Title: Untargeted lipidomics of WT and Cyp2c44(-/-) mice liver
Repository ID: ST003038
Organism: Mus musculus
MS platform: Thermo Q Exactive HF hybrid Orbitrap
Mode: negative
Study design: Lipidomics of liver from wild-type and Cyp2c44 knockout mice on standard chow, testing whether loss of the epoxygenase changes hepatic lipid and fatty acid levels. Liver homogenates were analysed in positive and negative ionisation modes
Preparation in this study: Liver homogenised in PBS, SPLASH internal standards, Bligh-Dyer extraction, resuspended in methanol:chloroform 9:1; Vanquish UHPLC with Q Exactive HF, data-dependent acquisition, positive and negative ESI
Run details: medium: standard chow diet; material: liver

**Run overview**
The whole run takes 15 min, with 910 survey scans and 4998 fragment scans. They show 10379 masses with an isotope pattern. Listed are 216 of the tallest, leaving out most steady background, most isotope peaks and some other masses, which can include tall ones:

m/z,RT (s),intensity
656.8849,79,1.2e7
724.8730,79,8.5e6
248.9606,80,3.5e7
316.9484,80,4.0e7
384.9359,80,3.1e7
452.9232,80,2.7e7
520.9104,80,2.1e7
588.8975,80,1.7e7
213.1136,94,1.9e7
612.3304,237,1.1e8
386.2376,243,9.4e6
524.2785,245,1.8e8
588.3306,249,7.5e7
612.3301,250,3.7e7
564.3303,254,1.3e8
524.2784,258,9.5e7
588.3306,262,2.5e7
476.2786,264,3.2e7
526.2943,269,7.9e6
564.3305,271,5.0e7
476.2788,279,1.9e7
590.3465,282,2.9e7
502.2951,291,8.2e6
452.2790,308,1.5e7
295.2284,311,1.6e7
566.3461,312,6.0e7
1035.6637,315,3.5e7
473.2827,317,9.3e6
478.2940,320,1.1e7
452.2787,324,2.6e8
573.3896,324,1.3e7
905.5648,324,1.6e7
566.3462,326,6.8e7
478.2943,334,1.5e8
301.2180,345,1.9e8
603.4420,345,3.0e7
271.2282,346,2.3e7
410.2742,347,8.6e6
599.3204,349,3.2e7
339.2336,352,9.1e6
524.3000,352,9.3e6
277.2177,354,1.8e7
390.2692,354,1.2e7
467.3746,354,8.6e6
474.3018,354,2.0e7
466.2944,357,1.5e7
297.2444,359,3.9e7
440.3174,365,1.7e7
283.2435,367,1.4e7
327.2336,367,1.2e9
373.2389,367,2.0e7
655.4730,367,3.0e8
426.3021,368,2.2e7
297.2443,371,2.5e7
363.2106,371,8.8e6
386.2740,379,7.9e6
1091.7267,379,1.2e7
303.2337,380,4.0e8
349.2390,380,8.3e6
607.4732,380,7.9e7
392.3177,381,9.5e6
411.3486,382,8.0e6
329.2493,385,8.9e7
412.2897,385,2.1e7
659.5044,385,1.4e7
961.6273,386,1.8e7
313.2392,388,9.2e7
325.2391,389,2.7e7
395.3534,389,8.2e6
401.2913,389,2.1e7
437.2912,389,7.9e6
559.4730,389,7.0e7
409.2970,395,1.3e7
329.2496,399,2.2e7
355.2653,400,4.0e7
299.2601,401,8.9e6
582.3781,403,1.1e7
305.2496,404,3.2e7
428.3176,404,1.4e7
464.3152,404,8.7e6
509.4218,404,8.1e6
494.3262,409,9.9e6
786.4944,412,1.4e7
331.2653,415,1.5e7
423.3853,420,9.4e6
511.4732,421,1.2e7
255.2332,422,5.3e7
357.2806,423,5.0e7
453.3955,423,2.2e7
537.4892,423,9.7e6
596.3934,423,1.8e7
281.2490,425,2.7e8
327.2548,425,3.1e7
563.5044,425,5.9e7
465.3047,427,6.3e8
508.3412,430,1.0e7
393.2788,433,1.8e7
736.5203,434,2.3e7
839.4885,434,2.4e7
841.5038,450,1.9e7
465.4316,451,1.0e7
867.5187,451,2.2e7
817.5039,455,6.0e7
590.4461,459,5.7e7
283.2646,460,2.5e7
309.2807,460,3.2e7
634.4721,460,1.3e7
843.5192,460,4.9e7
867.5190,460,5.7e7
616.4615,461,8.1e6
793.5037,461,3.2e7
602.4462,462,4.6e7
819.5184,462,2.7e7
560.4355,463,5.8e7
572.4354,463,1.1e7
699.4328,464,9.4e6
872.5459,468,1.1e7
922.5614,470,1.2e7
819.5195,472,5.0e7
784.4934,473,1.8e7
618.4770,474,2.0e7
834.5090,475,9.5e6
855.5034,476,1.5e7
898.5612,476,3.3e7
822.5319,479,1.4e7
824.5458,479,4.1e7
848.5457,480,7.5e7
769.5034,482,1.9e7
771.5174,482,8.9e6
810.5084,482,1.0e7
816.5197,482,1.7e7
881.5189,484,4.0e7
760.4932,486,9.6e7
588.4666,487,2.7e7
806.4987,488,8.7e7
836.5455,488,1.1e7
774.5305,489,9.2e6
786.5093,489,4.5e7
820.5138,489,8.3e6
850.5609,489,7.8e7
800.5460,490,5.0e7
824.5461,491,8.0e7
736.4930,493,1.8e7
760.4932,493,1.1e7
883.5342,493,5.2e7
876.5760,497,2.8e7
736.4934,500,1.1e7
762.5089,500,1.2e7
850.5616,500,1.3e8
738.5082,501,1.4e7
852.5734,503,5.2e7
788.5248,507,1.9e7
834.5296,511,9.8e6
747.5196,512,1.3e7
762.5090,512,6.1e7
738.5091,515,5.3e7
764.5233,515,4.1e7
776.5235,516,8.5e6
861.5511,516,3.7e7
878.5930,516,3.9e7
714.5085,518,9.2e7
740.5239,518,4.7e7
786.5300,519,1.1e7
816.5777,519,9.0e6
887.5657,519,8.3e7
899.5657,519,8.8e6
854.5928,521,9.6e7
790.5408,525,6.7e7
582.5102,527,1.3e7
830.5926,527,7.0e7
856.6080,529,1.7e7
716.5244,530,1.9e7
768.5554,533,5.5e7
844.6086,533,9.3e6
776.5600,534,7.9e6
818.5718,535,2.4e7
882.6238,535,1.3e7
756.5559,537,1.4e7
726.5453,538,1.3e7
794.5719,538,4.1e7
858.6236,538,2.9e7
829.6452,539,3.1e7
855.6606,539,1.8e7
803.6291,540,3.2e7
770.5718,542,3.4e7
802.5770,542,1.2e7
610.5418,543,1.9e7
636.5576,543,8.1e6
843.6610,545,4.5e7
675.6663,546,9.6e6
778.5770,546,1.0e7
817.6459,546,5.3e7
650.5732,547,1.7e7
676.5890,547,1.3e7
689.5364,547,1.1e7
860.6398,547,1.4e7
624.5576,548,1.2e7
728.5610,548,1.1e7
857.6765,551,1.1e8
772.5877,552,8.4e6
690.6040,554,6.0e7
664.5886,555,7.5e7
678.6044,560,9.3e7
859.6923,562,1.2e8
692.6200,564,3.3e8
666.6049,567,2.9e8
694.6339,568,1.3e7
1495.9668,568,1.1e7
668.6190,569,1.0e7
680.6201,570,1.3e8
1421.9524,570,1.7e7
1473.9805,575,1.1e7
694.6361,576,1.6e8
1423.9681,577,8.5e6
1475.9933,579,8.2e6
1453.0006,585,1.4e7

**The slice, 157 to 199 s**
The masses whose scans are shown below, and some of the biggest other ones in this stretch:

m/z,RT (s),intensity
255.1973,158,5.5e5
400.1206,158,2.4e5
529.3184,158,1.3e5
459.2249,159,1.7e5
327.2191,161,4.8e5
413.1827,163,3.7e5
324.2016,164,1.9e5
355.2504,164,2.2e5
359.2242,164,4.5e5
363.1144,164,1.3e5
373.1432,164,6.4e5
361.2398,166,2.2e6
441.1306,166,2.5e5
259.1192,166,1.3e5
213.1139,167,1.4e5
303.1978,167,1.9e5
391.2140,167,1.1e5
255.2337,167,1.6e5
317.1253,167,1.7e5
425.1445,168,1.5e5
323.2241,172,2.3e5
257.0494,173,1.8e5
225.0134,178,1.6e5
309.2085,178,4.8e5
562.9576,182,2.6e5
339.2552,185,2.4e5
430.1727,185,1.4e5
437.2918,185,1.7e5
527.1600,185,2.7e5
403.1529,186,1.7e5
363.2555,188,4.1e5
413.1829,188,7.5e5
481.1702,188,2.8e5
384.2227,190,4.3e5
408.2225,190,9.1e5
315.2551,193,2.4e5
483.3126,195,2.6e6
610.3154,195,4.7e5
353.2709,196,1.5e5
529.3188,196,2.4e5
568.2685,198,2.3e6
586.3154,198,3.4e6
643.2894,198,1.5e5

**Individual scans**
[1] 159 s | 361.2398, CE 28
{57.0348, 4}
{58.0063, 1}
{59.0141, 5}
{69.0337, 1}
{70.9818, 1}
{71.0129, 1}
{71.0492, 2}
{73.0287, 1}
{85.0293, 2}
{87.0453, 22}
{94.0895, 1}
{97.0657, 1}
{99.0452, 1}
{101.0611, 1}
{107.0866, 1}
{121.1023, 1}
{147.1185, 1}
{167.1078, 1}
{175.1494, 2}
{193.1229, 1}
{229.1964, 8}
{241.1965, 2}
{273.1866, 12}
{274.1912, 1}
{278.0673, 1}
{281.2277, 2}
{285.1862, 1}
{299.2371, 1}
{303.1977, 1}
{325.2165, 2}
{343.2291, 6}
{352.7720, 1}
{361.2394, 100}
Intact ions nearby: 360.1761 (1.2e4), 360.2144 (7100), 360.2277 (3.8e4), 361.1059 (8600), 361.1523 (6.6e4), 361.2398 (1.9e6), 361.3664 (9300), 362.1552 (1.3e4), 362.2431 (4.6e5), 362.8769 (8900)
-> [M-H]- of FA 22:5;O2, C22H34O4; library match, given at the level the spectrum supports. Compound class: fatty acid.
Peak formulas, by exact mass:
- 57.0348 C3H5O-
- 59.0141 C2H3O2-
- 69.0337 C4H5O-
- 73.0287 C3H5O2-
- 85.0293 C4H5O2-
- 87.0453 C4H7O2-
- 97.0657 C6H9O-
- 101.0611 C5H9O2-
- 107.0866 C8H11-
- 121.1023 C9H13-
- 147.1185 C11H15-
- 167.1078 C10H15O2-
- 175.1494 C13H19-
- 229.1964 C17H25-
- 241.1965 C18H25-
- 273.1866 C18H25O2- loss of C4H8O2
- 281.2277 C21H29- loss of CH4O4
- 285.1862 C19H25O2- loss of C3H8O2
- 303.1977 C19H27O3- loss of C3H6O
- 343.2291 C22H31O3- loss of H2O
- 361.2394 C22H33O4- (precursor)

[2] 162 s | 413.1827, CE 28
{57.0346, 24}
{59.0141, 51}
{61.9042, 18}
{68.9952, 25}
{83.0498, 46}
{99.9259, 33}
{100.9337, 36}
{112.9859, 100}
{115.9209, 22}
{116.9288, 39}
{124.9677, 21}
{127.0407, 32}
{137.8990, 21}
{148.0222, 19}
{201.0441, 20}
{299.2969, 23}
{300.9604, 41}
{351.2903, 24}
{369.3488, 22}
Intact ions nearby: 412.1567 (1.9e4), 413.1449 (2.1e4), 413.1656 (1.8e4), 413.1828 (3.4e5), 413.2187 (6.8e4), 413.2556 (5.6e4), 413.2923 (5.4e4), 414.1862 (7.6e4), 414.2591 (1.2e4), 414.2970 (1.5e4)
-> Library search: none. No confident formula. Small ions: 127.0407 C6H7O3-, 59.0141 C2H3O2-, 57.0346 C3H5O-.

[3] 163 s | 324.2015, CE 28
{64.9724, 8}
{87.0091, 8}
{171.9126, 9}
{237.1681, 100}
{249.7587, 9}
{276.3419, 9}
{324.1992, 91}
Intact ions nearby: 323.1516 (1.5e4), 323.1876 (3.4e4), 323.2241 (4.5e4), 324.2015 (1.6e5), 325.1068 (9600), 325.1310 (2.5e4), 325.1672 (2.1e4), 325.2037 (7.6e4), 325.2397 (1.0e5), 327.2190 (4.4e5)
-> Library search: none. No confident formula. Small ions: 87.0091 C3H3O3-.

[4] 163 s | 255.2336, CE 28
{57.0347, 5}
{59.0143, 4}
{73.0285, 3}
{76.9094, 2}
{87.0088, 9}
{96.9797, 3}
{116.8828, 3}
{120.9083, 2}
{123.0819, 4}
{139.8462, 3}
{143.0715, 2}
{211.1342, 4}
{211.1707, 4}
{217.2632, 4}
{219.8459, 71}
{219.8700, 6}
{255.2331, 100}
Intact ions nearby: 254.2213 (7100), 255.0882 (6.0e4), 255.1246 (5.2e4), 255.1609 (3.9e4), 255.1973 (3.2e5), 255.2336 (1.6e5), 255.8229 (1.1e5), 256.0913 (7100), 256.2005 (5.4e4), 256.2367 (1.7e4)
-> The ion is C16H31O2-. The spectrum may be mixed.

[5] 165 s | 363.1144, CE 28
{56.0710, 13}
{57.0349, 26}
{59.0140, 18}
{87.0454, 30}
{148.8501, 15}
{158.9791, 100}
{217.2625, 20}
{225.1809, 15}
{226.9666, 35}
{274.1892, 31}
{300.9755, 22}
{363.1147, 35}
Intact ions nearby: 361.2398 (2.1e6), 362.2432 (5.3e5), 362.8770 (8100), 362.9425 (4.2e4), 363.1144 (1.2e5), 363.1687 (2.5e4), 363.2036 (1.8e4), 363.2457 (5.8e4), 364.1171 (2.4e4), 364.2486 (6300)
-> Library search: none. No confident formula. Small ions: 87.0454 C4H7O2-, 59.0140 C2H3O2-, 57.0349 C3H5O-. The spectrum may be mixed.

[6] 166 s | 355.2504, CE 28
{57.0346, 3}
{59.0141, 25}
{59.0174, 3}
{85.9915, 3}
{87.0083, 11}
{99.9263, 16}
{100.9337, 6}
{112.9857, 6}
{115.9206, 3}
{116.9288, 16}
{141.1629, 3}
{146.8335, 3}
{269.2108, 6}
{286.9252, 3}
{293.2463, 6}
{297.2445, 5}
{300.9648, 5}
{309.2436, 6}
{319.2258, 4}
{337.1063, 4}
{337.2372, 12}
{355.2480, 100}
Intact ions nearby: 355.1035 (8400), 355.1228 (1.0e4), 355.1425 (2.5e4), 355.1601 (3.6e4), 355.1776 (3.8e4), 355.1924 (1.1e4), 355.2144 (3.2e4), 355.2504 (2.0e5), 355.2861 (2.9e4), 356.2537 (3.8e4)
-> Tentative composition C20H35O5-. This scan alone may not settle the call.

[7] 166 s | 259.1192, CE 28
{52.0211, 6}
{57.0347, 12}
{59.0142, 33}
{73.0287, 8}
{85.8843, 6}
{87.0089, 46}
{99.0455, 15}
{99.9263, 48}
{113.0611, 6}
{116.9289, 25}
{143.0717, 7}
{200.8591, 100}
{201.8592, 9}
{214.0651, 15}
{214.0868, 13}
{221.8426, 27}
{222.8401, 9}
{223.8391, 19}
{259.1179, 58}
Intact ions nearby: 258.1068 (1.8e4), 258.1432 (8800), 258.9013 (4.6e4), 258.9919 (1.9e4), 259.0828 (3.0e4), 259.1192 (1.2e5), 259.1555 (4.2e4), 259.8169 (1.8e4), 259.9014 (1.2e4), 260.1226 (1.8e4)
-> The ion is C12H19O6-. This scan alone may not settle the call. The spectrum may be mixed.

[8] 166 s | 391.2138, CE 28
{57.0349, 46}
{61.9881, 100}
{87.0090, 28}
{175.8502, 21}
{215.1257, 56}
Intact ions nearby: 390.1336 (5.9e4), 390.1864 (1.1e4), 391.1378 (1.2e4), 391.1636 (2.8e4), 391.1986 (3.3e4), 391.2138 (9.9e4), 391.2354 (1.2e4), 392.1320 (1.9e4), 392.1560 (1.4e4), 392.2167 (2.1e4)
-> Tentative composition C22H31O6-. This scan alone may not settle the call. Some main peaks are unassigned, so the spectrum may be mixed.

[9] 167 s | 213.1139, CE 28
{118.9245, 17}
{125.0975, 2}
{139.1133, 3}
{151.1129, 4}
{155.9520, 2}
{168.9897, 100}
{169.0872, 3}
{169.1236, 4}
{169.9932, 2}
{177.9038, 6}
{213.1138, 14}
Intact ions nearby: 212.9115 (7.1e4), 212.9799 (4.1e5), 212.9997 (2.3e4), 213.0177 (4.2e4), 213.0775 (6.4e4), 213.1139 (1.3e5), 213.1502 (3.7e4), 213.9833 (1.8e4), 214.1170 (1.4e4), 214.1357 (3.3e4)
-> Tentative composition C11H17O4-. May be an in-source fragment. Some main peaks are unassigned, so the spectrum may be mixed. The spectrum may be mixed.

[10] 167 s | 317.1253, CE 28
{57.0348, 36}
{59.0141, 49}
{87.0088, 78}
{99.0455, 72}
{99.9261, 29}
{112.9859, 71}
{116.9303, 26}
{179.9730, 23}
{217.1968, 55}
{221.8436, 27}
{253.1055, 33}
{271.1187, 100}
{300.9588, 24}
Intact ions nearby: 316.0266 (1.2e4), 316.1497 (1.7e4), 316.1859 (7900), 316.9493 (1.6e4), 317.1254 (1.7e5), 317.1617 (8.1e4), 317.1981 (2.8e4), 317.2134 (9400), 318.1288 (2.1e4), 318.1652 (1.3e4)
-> Tentative composition C14H21O8-. This scan alone may not settle the call. (p = 0.69).
Peak formulas, by exact mass:
- 57.0348 C3H5O-
- 59.0141 C2H3O2-
- 87.0088 C3H3O3-
- 99.0455 C5H7O2-
- 271.1187 C13H19O6- loss of CH2O2

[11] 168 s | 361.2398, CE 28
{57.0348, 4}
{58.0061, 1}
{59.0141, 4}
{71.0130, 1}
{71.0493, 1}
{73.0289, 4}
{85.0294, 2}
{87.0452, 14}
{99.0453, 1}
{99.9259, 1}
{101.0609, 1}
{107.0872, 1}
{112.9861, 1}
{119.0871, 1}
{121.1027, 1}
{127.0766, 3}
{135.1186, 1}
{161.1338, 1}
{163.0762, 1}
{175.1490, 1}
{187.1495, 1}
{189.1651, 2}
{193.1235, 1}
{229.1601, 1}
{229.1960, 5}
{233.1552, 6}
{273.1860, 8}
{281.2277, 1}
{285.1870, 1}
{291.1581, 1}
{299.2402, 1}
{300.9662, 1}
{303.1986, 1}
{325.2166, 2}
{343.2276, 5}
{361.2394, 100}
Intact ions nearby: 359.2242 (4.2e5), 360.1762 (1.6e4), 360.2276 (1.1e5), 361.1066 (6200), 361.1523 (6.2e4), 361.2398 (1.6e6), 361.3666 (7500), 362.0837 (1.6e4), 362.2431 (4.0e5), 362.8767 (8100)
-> Tentative: FA 22:5;O2 (C22H34O4, [M-H]-). The places of the oxygens and of any double bond are not determined. Belongs to fatty acid.
Peak formulas, by exact mass:
- 57.0348 C3H5O-
- 59.0141 C2H3O2-
- 71.0130 C3H3O2-
- 73.0289 C3H5O2-
- 85.0294 C4H5O2-
- 87.0452 C4H7O2-
- 101.0609 C5H9O2-
- 107.0872 C8H11-
- 119.0871 C9H11-
- 121.1027 C9H13-
- 135.1186 C10H15-
- 161.1338 C12H17-
- 163.0762 C10H11O2-
- 175.1490 C13H19-
- 187.1495 C14H19-
- 229.1960 C17H25-
- 273.1860 C18H25O2- loss of C4H8O2
- 281.2277 C21H29- loss of CH4O4
- 285.1870 C19H25O2- loss of C3H8O2
- 325.2166 C22H29O2- loss of 2 H2O
- 343.2276 C22H31O3- loss of H2O
- 361.2394 C22H33O4- (precursor)

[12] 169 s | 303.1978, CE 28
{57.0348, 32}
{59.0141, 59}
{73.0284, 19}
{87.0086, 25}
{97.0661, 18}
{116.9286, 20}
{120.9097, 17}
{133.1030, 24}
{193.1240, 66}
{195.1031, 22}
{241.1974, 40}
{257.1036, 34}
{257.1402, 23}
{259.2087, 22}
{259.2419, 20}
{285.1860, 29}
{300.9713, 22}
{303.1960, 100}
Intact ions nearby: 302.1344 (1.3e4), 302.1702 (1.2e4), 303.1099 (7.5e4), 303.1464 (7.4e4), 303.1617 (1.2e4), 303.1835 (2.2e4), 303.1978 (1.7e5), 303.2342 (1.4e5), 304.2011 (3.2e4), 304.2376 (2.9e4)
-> Tentative composition C19H27O3-. This scan alone may not settle the call. (p = 0.78) The spectrum may be mixed.
Peak formulas, by exact mass:
- 57.0348 C3H5O-
- 59.0141 C2H3O2-
- 87.0086 C3H3O3-
- 97.0661 C6H9O-
- 133.1030 C10H13-
- 193.1240 C12H17O2-
- 195.1031 C11H15O3-
- 241.1974 C18H25- loss of CH2O3
- 285.1860 C19H25O2- loss of H2O
- 303.1960 C19H27O3- (precursor)

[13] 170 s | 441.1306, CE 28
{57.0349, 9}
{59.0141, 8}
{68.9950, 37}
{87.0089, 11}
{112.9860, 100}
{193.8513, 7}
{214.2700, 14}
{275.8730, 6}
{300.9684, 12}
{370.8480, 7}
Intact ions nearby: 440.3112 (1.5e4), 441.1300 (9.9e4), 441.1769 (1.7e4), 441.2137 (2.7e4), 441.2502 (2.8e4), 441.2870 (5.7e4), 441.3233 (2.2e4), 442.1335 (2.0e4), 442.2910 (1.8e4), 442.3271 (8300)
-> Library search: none. No confident formula. Small ions: 87.0089 C3H3O3-, 59.0141 C2H3O2-, 57.0349 C3H5O-. The spectrum may be mixed.

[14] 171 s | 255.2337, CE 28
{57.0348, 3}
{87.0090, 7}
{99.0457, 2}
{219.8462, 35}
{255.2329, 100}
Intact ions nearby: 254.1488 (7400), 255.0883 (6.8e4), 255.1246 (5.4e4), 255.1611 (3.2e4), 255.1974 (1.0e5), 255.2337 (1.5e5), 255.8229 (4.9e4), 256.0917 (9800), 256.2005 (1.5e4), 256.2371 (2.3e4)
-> Tentative composition C16H31O2-. The spectrum may be mixed.

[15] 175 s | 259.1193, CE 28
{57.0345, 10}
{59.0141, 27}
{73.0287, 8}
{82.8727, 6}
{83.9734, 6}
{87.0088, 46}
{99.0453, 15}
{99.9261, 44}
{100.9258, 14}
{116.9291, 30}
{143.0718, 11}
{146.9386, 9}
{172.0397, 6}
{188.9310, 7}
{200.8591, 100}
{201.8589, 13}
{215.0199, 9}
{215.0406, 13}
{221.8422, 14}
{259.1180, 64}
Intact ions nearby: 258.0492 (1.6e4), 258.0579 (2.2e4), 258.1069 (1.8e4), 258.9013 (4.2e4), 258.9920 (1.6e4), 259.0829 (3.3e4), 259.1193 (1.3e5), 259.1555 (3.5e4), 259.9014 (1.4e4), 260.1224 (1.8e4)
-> Tentative composition C12H19O6-. The call may need more than this one scan. Some main peaks are unassigned, so the spectrum may be mixed. The spectrum may be mixed.

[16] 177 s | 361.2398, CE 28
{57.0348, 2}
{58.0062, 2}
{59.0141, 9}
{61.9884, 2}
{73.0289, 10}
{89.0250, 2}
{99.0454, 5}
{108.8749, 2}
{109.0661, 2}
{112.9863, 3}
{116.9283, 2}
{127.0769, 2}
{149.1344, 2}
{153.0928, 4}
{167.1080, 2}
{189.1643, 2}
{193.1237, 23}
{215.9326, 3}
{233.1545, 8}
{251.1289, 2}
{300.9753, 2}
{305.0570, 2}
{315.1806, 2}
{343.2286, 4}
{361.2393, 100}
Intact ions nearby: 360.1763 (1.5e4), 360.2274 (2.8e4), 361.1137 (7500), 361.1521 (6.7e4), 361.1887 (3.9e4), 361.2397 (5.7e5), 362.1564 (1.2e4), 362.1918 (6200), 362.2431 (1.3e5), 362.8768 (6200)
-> Tentatively the lipid FA 22:5;O2 (C22H34O4, [M-H]-). (p = 0.60).
Peak formulas, by exact mass:
- 57.0348 C3H5O-
- 59.0141 C2H3O2-
- 73.0289 C3H5O2-
- 89.0250 C3H5O3-
- 99.0454 C5H7O2-
- 109.0661 C7H9O-
- 127.0769 C7H11O2-
- 149.1344 C11H17-
- 153.0928 C9H13O2-
- 167.1080 C10H15O2-
- 189.1643 C14H21-
- 193.1237 C12H17O2-
- 233.1545 C15H21O2-
- 251.1289 C14H19O4-
- 343.2286 C22H31O3- loss of H2O
- 361.2393 C22H33O4- (precursor)

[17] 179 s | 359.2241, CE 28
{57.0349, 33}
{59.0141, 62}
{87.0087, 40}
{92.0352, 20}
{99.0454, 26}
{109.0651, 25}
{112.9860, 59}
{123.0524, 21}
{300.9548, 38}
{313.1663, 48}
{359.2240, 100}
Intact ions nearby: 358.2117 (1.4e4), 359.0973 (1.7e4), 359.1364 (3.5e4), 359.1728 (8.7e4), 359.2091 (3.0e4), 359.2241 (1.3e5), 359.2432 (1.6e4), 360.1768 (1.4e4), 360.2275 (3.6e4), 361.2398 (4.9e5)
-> Tentative composition C22H31O4-. This scan alone may not settle the call. The spectrum may be mixed.

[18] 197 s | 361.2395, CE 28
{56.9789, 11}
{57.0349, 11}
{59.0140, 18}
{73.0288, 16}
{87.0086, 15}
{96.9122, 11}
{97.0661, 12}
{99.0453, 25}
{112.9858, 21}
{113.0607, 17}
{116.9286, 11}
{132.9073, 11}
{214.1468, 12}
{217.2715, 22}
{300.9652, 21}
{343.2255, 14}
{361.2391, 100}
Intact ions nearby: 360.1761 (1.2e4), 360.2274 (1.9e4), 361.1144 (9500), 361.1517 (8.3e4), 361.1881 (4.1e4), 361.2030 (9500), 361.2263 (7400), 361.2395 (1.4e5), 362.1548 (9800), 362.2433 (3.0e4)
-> The ion is C22H33O4-. The spectrum may be mixed.

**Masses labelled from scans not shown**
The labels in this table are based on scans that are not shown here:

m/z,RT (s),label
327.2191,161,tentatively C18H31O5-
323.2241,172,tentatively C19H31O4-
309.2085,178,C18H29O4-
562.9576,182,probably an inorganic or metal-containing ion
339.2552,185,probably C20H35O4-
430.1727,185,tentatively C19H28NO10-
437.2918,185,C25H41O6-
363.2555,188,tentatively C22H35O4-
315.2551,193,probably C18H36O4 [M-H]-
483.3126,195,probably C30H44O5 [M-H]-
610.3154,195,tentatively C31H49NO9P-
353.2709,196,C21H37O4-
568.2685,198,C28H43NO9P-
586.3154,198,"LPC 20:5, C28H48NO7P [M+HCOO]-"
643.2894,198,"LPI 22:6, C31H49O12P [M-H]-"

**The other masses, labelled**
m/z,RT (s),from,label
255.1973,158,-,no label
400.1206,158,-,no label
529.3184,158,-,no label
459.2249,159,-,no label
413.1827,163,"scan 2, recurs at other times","no label (perhaps background, or a peak's tail)"
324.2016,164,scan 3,no label
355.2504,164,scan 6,tentatively C20H35O5-
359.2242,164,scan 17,tentatively C22H31O4- (the spectrum may be mixed)
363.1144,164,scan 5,no label
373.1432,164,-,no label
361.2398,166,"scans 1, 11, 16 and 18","putatively FA 22:5;O2, C22H34O4 [M-H]-"
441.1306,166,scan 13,no label
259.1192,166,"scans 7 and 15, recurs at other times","probably C12H19O6- (the spectrum may be mixed) (perhaps background, or a peak's tail)"
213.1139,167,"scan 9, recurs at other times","tentatively C11H17O4- (the spectrum may be mixed) (perhaps background, or a peak's tail)"
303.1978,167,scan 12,tentatively C19H27O3- (the spectrum may be mixed)
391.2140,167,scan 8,tentatively C22H31O6- (the spectrum may be mixed)
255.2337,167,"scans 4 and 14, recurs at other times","probably C16H31O2- (the spectrum may be mixed) (perhaps background, or a peak's tail)"
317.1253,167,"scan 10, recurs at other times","tentatively C14H21O8- (perhaps background, or a peak's tail)"
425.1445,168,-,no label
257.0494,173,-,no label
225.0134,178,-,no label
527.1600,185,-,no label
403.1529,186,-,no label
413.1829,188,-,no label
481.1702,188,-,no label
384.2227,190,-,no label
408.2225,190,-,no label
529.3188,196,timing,probably [M+HCOO]- of the molecule that gives 483.3126 (C30H44O5)

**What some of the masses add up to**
- At 195 s, 2 masses probably come from one molecule, C30H44O5: 483.3126 [M-H]- and 529.3188 [M+HCOO]-.